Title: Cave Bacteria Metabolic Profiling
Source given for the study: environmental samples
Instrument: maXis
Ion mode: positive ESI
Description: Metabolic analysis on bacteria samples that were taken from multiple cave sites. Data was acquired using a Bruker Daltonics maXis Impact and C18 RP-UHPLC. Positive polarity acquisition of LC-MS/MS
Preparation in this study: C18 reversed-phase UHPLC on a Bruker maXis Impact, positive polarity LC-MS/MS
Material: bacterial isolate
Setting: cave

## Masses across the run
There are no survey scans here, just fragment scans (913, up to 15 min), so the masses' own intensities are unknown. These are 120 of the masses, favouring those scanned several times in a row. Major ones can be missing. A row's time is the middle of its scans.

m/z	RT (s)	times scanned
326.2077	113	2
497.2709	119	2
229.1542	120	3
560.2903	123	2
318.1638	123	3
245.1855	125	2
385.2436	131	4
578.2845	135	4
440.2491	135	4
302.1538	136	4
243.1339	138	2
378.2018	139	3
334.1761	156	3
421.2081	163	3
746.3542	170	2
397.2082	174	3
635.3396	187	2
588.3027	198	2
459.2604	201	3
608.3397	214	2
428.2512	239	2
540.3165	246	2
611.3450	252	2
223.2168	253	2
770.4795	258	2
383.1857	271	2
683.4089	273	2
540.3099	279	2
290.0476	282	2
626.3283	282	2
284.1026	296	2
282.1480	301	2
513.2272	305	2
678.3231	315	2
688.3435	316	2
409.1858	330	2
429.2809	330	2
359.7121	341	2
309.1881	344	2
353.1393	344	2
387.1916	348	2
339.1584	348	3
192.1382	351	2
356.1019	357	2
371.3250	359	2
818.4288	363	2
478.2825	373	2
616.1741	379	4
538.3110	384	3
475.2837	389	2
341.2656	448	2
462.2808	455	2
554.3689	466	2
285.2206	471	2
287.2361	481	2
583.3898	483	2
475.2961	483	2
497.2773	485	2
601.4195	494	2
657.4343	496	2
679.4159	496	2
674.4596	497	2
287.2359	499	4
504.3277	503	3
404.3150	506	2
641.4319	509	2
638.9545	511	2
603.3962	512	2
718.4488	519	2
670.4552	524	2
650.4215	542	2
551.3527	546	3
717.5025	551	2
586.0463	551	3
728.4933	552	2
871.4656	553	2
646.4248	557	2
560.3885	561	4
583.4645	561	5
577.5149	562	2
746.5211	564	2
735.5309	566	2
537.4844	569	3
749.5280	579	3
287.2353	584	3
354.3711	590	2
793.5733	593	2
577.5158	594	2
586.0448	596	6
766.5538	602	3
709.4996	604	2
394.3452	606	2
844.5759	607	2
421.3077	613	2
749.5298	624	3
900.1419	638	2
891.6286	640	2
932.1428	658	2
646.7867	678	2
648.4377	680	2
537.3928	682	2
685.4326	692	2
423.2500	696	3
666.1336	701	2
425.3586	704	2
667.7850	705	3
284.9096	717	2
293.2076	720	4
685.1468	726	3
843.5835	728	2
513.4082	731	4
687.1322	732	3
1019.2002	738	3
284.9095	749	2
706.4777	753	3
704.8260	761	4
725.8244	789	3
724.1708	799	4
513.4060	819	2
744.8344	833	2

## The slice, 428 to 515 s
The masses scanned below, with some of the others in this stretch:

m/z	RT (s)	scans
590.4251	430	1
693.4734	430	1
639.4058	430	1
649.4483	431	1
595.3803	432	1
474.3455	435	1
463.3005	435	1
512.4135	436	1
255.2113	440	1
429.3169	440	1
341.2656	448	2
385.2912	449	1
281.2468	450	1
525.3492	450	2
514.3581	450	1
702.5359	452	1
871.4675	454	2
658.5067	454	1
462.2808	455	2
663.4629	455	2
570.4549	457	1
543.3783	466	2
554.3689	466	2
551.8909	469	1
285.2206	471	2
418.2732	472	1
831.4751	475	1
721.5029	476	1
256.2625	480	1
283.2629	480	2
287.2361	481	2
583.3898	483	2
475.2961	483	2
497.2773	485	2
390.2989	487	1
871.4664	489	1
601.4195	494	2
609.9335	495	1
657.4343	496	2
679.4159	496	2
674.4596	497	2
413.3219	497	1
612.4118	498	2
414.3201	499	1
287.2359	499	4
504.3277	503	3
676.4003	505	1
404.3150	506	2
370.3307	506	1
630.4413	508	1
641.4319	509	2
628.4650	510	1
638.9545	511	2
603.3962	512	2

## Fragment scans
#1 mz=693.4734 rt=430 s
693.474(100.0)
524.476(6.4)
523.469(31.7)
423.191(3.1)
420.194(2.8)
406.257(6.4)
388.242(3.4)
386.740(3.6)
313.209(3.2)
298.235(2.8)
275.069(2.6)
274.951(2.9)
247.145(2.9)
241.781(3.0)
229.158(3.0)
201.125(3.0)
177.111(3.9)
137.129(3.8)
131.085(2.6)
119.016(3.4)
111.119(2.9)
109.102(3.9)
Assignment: Low-mass fragments fit 111.119 C8H15+, 109.102 C8H13+. No formula scored well. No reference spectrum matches.

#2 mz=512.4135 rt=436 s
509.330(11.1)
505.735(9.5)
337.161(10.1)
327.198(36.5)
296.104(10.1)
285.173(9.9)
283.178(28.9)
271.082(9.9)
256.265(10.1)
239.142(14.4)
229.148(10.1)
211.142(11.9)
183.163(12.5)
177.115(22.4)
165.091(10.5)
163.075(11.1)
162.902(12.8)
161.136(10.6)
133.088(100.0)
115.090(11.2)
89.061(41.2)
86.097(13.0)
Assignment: Best ion formula, uncertain: C26H58NO8+. Estimated probability 0.57.
Annotated peaks: 89.061 = C4H9O2+; 133.088 = C6H13O3+; 163.075 = C10H11O2+; 165.091 = C10H13O2+; 256.265 = C16H34NO+; 283.178 = C12H27O7+; 327.198 = C14H31O8+

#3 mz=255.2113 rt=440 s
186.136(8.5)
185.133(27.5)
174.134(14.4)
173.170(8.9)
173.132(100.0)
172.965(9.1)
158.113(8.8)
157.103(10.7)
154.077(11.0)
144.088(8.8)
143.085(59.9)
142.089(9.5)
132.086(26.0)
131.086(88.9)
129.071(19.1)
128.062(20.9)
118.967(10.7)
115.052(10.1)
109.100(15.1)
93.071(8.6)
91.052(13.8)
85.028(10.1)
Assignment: The ion is C19H27+. Estimated probability 0.99.
Structure candidates, most likely first: 18-Norabieta-8,11,13-trien-4-ol, CC(C)c1ccc2c(c1)CCC1C(C)(O)CCCC21C as [M+H-H2O]+: 30%; CC1=CCCC2(C)c3ccc(C(C)C)cc3CCC12 as [M+H]+ (in silico): 6%; CC1=CCC2(C)c3ccc(C(C)C)cc3CCC2C1 as [M+H]+: 4%; not listed: 60%
Annotated peaks: 93.071 = C7H9+; 109.100 = C8H13+; 129.071 = C10H9+; 131.086 = C10H11+; 143.085 = C11H11+; 157.103 = C12H13+ (C7H14 lost); 173.132 = C13H17+ (C6H10 lost); 185.133 = C14H17+ (C5H10 lost)

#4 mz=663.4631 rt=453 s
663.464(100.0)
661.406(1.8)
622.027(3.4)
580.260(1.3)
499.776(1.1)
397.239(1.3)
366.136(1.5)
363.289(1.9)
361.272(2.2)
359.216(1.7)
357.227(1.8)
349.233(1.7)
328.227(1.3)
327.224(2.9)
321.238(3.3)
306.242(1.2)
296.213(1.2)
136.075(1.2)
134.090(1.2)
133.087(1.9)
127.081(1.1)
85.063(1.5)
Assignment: Best ion formula, uncertain: C33H68NaO11+. This ion alone may not settle the call.

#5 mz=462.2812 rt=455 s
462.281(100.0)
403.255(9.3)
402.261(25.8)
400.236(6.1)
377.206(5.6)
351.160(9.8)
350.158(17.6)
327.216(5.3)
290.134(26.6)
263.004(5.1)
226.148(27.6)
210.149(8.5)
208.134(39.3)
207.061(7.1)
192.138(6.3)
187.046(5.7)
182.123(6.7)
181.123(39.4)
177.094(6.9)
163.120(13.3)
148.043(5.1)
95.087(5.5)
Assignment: Mass differences fit C2H4O2 to 402.261. Low-mass fragments fit 95.087 C7H11+. No formula scored well. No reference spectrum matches.

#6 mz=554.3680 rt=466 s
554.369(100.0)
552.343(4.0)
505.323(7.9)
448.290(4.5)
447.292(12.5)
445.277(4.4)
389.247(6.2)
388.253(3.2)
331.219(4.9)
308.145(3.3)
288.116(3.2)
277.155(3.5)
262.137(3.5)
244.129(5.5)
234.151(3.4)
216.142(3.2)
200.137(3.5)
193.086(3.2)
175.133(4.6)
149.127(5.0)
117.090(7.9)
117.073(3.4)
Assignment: Low-mass fragments fit 149.127 C6H17N2O2+. No formula scored well. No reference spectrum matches.

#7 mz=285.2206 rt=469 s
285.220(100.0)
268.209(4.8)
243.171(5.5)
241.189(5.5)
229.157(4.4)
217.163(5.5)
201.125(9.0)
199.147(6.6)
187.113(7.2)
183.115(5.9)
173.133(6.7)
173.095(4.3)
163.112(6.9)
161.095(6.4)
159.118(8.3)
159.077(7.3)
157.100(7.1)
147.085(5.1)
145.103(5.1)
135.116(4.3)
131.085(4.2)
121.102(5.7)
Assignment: Best ion formula, uncertain: C20H29O+. This scan alone may not settle the call. Estimated probability 0.82.
Annotated peaks: 121.102 = C9H13+; 131.085 = C10H11+; 135.116 = C10H15+; 157.100 = C12H13+; 159.118 = C12H15+; 161.095 = C11H13O+; 163.112 = C11H15O+; 173.095 = C12H13O+; 173.133 = C13H17+; 183.115 = C14H15+; 187.113 = C13H15O+ (C7H14 lost); 199.147 = C15H19+ (C5H10O lost); 229.157 = C16H21O+ (C4H8 lost); 285.220 = C20H29O+ (precursor)

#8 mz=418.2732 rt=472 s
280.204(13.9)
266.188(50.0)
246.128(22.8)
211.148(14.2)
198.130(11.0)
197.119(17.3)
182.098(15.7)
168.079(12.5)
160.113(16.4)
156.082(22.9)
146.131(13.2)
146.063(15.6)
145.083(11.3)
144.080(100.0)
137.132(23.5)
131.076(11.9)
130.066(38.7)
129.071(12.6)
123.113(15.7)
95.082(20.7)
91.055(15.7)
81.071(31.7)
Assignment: Low-mass fragments fit 146.131 C6H16N3O+, 81.071 C6H9+. No formula scored well. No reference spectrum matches.

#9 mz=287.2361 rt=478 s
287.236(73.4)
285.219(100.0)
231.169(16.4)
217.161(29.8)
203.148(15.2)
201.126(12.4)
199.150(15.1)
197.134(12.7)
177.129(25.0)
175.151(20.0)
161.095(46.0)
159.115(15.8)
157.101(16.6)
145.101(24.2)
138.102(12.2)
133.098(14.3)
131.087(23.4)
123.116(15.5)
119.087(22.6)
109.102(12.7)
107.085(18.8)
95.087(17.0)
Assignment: Best ion formula, uncertain: C20H31O+. Estimated probability 0.85.
Annotated peaks: 95.087 = C7H11+; 107.085 = C8H11+; 109.102 = C8H13+; 119.087 = C9H11+; 123.116 = C9H15+; 131.087 = C10H11+; 145.101 = C11H13+; 157.101 = C12H13+; 159.115 = C12H15+; 161.095 = C11H13O+; 177.129 = C12H17O+; 199.150 = C15H19+ (C5H12O lost); 201.126 = C14H17O+ (C6H14 lost); 217.161 = C15H21O+ (C5H10 lost); 287.236 = C20H31O+ (precursor)

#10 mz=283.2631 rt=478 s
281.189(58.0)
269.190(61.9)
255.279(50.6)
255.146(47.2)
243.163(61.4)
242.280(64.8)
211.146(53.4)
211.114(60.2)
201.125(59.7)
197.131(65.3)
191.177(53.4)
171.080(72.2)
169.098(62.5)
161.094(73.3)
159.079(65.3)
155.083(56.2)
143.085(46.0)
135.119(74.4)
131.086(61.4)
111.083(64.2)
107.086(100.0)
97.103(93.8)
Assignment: Best ion formula, uncertain: C18H35O2+. Some main peaks are unassigned, so the spectrum may be mixed.

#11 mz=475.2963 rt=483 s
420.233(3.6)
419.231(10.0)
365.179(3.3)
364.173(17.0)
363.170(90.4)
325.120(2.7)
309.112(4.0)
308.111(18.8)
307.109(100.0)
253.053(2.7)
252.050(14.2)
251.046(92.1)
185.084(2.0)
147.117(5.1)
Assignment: Tentatively bis(2,4-ditert-butylphenyl) hydrogen phosphate, CC(C)(C)c1ccc(OP(=O)(O)Oc2ccc(C(C)(C)C)cc2C(C)(C)C)c(C(C)(C)C)c1 (C28H43O4P, [M+H]+). Estimated probability 0.57.
Structure candidates for C28H43O4P [M+H]+, most likely first: bis(2,4-ditert-butylphenyl) hydrogen phosphate, CC(C)(C)c1ccc(OP(=O)(O)Oc2ccc(C(C)(C)C)cc2C(C)(C)C)c(C(C)(C)C)c1: 57%; not listed: 43%
Annotated peaks: 147.117 = C11H15+; 251.046 = C12H12O4P+; 307.109 = C16H20O4P+; 363.170 = C20H28O4P+; 419.231 = C24H36O4P+ (C4H8 lost)

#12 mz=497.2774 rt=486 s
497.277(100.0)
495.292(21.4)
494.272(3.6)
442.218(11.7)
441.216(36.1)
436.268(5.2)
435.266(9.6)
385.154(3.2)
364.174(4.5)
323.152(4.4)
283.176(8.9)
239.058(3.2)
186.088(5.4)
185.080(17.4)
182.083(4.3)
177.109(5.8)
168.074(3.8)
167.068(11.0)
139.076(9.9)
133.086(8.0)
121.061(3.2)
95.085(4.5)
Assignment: Comes out with scan 11, and together they fit one molecule, C28H43O4P, as [M+H]+ there and [M+Na]+ here. So this ion is probably C28H43NaO4P+.

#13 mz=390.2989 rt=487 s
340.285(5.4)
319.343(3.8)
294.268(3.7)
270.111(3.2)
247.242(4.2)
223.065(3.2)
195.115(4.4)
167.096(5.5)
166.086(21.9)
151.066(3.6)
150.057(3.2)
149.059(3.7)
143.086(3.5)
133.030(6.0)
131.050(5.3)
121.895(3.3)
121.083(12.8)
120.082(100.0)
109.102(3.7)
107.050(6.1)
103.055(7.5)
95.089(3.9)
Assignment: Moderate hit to Phe-C15:0, CCCCCCCCCCCCCCC(=O)NC(Cc1ccccc1)C(=O)O; C24H39NO3 as [M+H]+. The formula is firmer than the structure. The spectrum does not place double bonds or branches.
Annotated peaks: 103.055 = C8H7+; 107.050 = C7H7O+; 109.102 = C8H13+; 120.082 = C8H10N+; 131.050 = C9H7O+; 149.059 = C9H9O2+; 166.086 = C9H12NO2+

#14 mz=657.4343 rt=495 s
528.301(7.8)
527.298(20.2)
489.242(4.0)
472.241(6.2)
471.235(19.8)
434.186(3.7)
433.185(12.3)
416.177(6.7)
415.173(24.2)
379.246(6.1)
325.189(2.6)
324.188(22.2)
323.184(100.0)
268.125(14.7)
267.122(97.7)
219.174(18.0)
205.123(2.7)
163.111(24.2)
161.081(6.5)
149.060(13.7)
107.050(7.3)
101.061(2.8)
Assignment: Tentatively CC(C)(C)c1cc(CCC(=O)OCC(CO)(CO)COC(=O)CCc2cc(C(C)(C)C)c(O)c(C(C)(C)C)c2)cc(C(C)(C)C)c1O (C39H60O8, [M+H]+). Estimated probability 0.65.
Structure candidates for C39H60O8 [M+H]+, most likely first: CC(C)(C)c1cc(CCC(=O)OCC(CO)(CO)COC(=O)CCc2cc(C(C)(C)C)c(O)c(C(C)(C)C)c2)cc(C(C)(C)C)c1O: 65%; CC(C)(C)c1cc(CCC(=O)OCC(C)(COC(=O)CCc2cc(C(C)(C)C)c(O)c(C(C)(C)C)c2)C(O)O)cc(C(C)(C)C)c1O: 7%; not listed: 28%
Annotated peaks: 107.050 = C7H7O+; 149.060 = C9H9O2+; 161.081 = C7H13O4+; 163.111 = C11H15O+; 219.174 = C15H23O+; 267.122 = C14H19O5+; 323.184 = C18H27O5+; 379.246 = C22H35O5+; 415.173 = C23H27O7+; 433.185 = C23H29O8+; 471.235 = C27H35O7+; 527.298 = C31H43O7+

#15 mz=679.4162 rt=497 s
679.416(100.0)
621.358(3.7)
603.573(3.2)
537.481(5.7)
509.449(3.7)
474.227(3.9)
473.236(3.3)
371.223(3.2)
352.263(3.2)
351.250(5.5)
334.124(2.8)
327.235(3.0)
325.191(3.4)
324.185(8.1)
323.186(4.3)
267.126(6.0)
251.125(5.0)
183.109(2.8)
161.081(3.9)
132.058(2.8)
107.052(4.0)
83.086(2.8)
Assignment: Appears at about the same time as scan 14, and together they fit one molecule, C39H60O8, as [M+H]+ there and [M+Na]+ here. [M+Na]+ of C39H60O8, probably CC(C)(C)c1cc(CCC(=O)OCC(CO)(CO)COC(=O)CCc2cc(C(C)(C)C)c(O)c(C(C)(C)C)c2)cc(C(C)(C)C)c1O. This ion alone may not settle the call. Estimated probability 0.72.
Annotated peaks: 83.086 = C6H11+; 161.081 = C7H13O4+; 267.126 = C14H19O5+; 327.235 = C22H31O2+; 679.416 = C39H60NaO8+ (precursor)

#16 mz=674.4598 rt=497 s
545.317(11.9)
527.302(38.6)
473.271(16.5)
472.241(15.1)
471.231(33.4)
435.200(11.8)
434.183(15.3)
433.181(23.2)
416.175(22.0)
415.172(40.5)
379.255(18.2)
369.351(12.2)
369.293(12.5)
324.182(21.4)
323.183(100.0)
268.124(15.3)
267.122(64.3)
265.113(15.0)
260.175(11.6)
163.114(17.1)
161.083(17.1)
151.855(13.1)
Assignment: Comes out with scan 15, and together they fit one molecule, C39H60O8, as [M+Na]+ there and [M+NH4]+ here. That would make the ion C39H64NO8+.
Annotated peaks: 163.114 = C11H15O+; 267.122 = C14H19O5+; 324.182 = C17H26NO5+; 369.351 = C27H45+; 433.181 = C23H29O8+; 434.183 = C22H28NO8+; 435.200 = C23H31O8+; 545.317 = C31H45O8+

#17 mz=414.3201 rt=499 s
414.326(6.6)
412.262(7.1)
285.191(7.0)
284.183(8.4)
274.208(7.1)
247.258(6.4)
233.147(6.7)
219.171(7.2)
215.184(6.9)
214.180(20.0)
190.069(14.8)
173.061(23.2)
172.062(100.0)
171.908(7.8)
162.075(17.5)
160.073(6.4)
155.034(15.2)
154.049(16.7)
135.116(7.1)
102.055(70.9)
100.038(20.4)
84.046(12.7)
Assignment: Low-mass fragments fit 102.055 C4H8NO2+, 84.046 C4H6NO+. No formula scored well. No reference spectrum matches.

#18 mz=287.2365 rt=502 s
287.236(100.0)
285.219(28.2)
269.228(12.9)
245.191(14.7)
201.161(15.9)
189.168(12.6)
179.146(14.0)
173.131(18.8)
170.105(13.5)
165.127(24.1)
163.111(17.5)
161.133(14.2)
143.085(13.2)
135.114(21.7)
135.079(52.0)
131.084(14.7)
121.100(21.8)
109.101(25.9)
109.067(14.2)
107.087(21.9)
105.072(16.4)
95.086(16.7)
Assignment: Best ion formula, uncertain: C20H31O+. Estimated probability 0.80.
Annotated peaks: 95.086 = C7H11+; 107.087 = C8H11+; 109.101 = C8H13+; 121.100 = C9H13+; 131.084 = C10H11+; 135.079 = C9H11O+; 143.085 = C11H11+; 161.133 = C12H17+; 163.111 = C11H15O+; 165.127 = C11H17O+; 173.131 = C13H17+; 245.191 = C17H25O+ (C3H6 lost); 269.228 = C20H29+ (H2O lost); 287.236 = C20H31O+ (precursor)

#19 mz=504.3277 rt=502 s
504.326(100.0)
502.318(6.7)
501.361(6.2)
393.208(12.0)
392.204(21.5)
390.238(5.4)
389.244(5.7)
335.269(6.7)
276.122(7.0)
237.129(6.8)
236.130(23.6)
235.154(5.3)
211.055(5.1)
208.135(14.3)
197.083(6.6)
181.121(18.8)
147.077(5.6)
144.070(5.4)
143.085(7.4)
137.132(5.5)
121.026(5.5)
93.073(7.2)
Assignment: Likely formula C27H47NO6 ([M+Na]+, ion C27H47NNaO6+). This scan alone may not settle the call. Estimated probability 0.77.
Annotated peaks: 121.026 = C5H6NaO2+; 147.077 = C8H12NaO+; 208.135 = C12H18NO2+; 235.154 = C11H23O5+; 236.130 = C13H18NO3+; 237.129 = C17H17O+; 392.204 = C19H31NNaO6+; 504.326 = C27H47NNaO6+ (precursor)

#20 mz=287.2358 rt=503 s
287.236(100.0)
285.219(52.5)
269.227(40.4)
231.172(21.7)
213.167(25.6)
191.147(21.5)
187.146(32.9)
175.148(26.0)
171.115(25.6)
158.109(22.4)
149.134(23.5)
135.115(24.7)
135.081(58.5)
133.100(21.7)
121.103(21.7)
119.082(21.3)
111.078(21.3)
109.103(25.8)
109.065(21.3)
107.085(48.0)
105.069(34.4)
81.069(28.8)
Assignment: The ion is C20H31O+. Estimated probability 1.00.
Annotated peaks: 81.069 = C6H9+; 105.069 = C8H9+; 107.085 = C8H11+; 109.065 = C7H9O+; 109.103 = C8H13+; 121.103 = C9H13+; 133.100 = C10H13+; 135.081 = C9H11O+; 149.134 = C11H17+; 171.115 = C13H15+; 175.148 = C13H19+; 187.146 = C14H19+; 269.227 = C20H29+ (H2O lost); 287.236 = C20H31O+ (precursor)

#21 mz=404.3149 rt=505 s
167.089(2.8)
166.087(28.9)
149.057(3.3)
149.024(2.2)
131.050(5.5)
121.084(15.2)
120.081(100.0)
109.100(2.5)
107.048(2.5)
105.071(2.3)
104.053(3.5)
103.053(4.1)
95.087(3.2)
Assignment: C25H41NO3, seen as [M+H]+. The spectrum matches Phe-C16:0, CCCCCCCCCCCCCCCC(=O)NC(Cc1ccccc1)C(=O)O (MSI level 2). The isomer FA 16:0 amide of phenylalanine fits about as well.
Annotated peaks: 95.087 = C7H11+; 103.053 = C8H7+; 107.048 = C7H7O+; 109.100 = C8H13+; 120.081 = C8H10N+; 131.050 = C9H7O+; 166.087 = C9H12NO2+

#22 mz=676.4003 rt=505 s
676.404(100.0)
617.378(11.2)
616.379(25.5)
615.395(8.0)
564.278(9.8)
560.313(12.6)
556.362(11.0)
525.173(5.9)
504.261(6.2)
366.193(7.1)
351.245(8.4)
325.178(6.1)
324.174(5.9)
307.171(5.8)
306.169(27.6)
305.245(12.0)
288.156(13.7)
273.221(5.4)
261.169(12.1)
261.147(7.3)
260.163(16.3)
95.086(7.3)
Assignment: Mass differences fit C2H4O2 to 616.379. Low-mass fragments fit 95.086 C7H11+. No formula scored well. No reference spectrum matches.

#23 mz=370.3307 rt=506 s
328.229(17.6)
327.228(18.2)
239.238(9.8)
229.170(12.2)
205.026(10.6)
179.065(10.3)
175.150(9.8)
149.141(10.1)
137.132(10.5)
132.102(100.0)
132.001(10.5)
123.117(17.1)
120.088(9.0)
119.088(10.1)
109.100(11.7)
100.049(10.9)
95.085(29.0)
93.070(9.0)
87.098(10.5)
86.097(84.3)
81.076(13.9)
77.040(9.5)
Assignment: The ion is C22H44NO3+. Estimated probability 0.98.
Annotated peaks: 77.040 = C6H5+; 86.097 = C5H12N+; 93.070 = C7H9+; 95.085 = C7H11+; 109.100 = C8H13+; 123.117 = C9H15+; 132.102 = C6H14NO2+; 137.132 = C10H17+; 175.150 = C13H19+; 239.238 = C16H31O+

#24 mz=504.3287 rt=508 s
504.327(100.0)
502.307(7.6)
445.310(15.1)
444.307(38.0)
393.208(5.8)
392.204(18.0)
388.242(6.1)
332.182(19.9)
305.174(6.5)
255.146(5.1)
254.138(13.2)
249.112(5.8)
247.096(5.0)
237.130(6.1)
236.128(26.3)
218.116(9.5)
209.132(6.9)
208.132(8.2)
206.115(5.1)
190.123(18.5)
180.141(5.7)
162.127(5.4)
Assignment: Best ion formula, uncertain: C27H47NNaO6+. Estimated probability 0.61.
Annotated peaks: 190.123 = C12H16NO+; 332.182 = C17H27NNaO4+; 388.242 = C21H35NNaO4+; 392.204 = C19H31NNaO6+; 444.307 = C25H43NNaO4+ (C2H4O2 lost); 504.327 = C27H47NNaO6+ (precursor)

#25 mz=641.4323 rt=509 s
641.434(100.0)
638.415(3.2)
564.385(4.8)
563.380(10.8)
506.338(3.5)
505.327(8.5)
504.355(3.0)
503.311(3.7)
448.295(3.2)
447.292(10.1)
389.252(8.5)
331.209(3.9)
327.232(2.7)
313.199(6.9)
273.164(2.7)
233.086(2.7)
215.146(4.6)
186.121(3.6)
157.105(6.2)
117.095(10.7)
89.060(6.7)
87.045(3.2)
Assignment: Low-mass fragments fit 89.060 C4H9O2+, 87.045 C4H7O2+. No formula scored well. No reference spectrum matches.

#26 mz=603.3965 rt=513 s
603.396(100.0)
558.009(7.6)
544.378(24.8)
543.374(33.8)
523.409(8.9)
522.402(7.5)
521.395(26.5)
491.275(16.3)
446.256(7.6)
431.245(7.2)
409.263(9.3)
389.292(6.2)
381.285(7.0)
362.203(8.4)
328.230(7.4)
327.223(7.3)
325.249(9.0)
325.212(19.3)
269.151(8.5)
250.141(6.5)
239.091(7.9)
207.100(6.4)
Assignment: Mass differences fit C2H4O2 to 543.374. No formula scored well. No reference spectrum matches.

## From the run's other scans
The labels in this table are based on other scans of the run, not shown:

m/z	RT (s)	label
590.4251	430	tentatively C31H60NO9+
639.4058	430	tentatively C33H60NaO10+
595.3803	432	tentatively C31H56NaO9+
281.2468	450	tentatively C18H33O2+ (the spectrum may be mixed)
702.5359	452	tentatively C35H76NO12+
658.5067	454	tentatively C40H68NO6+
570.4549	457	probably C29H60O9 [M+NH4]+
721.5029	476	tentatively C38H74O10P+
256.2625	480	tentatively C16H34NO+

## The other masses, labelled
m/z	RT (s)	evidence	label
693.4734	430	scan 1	unassigned
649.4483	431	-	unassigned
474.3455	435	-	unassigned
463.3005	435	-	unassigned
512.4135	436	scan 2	tentatively C26H58NO8+
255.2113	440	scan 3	C19H27+
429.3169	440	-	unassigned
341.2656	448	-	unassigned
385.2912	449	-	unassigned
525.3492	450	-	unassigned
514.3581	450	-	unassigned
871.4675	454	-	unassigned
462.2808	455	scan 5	unassigned
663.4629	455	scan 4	tentatively C33H68NaO11+
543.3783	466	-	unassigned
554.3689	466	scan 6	unassigned
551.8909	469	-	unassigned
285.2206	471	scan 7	tentatively C20H29O+
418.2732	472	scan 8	unassigned
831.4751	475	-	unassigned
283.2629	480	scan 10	tentatively C18H35O2+ (the spectrum may be mixed)
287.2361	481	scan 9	tentatively C20H31O+
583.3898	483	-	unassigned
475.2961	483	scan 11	tentatively bis(2,4-ditert-butylphenyl) hydrogen phosphate, C28H43O4P [M+H]+, usually a lab contaminant
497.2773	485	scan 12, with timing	probably [M+Na]+ of the molecule that gives 475.2961 (C28H43O4P), usually a lab contaminant
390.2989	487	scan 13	tentatively Phe-C15:0 or an isomer, C24H39NO3 [M+H]+
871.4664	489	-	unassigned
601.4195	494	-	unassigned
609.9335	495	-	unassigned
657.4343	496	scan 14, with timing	probably [M+H]+ of the molecule that gives 679.4159 (C39H60O8), usually a lab contaminant
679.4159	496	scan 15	likely CC(C)(C)c1cc(CCC(=O)OCC(CO)(CO)COC(=O)CCc2cc(C(C)(C)C)c(O)c(C(C)(C)C)c2)cc(C(C)(C)C)c1O, C39H60O8 [M+Na]+, usually a lab contaminant
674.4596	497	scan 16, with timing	probably [M+NH4]+ of the molecule that gives 679.4159 (C39H60O8), usually a lab contaminant
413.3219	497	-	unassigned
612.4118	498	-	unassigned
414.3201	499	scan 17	unassigned
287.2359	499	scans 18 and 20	tentatively C20H31O+
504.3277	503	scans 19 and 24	probably C27H47NO6 [M+Na]+
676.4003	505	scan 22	unassigned
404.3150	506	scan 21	putatively Phe-C16:0 or an isomer, C25H41NO3 [M+H]+
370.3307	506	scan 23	C22H44NO3+
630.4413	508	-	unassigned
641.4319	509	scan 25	unassigned
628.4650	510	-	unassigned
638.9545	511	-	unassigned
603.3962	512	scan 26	unassigned

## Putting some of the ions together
- At 483 s, 2 masses probably come from one molecule, tentatively bis(2,4-ditert-butylphenyl) hydrogen phosphate (C28H43O4P), usually a lab contaminant: 475.2961 [M+H]+ and 497.2773 [M+Na]+.
- At 496 s, 3 masses probably come from one molecule, likely CC(C)(C)c1cc(CCC(=O)OCC(CO)(CO)COC(=O)CCc2cc(C(C)(C)C)c(O)c(C(C)(C)C)c2)cc(C(C)(C)C)c1O (C39H60O8), usually a lab contaminant: 679.4159 [M+Na]+, 657.4343 [M+H]+ and 674.4596 [M+NH4]+.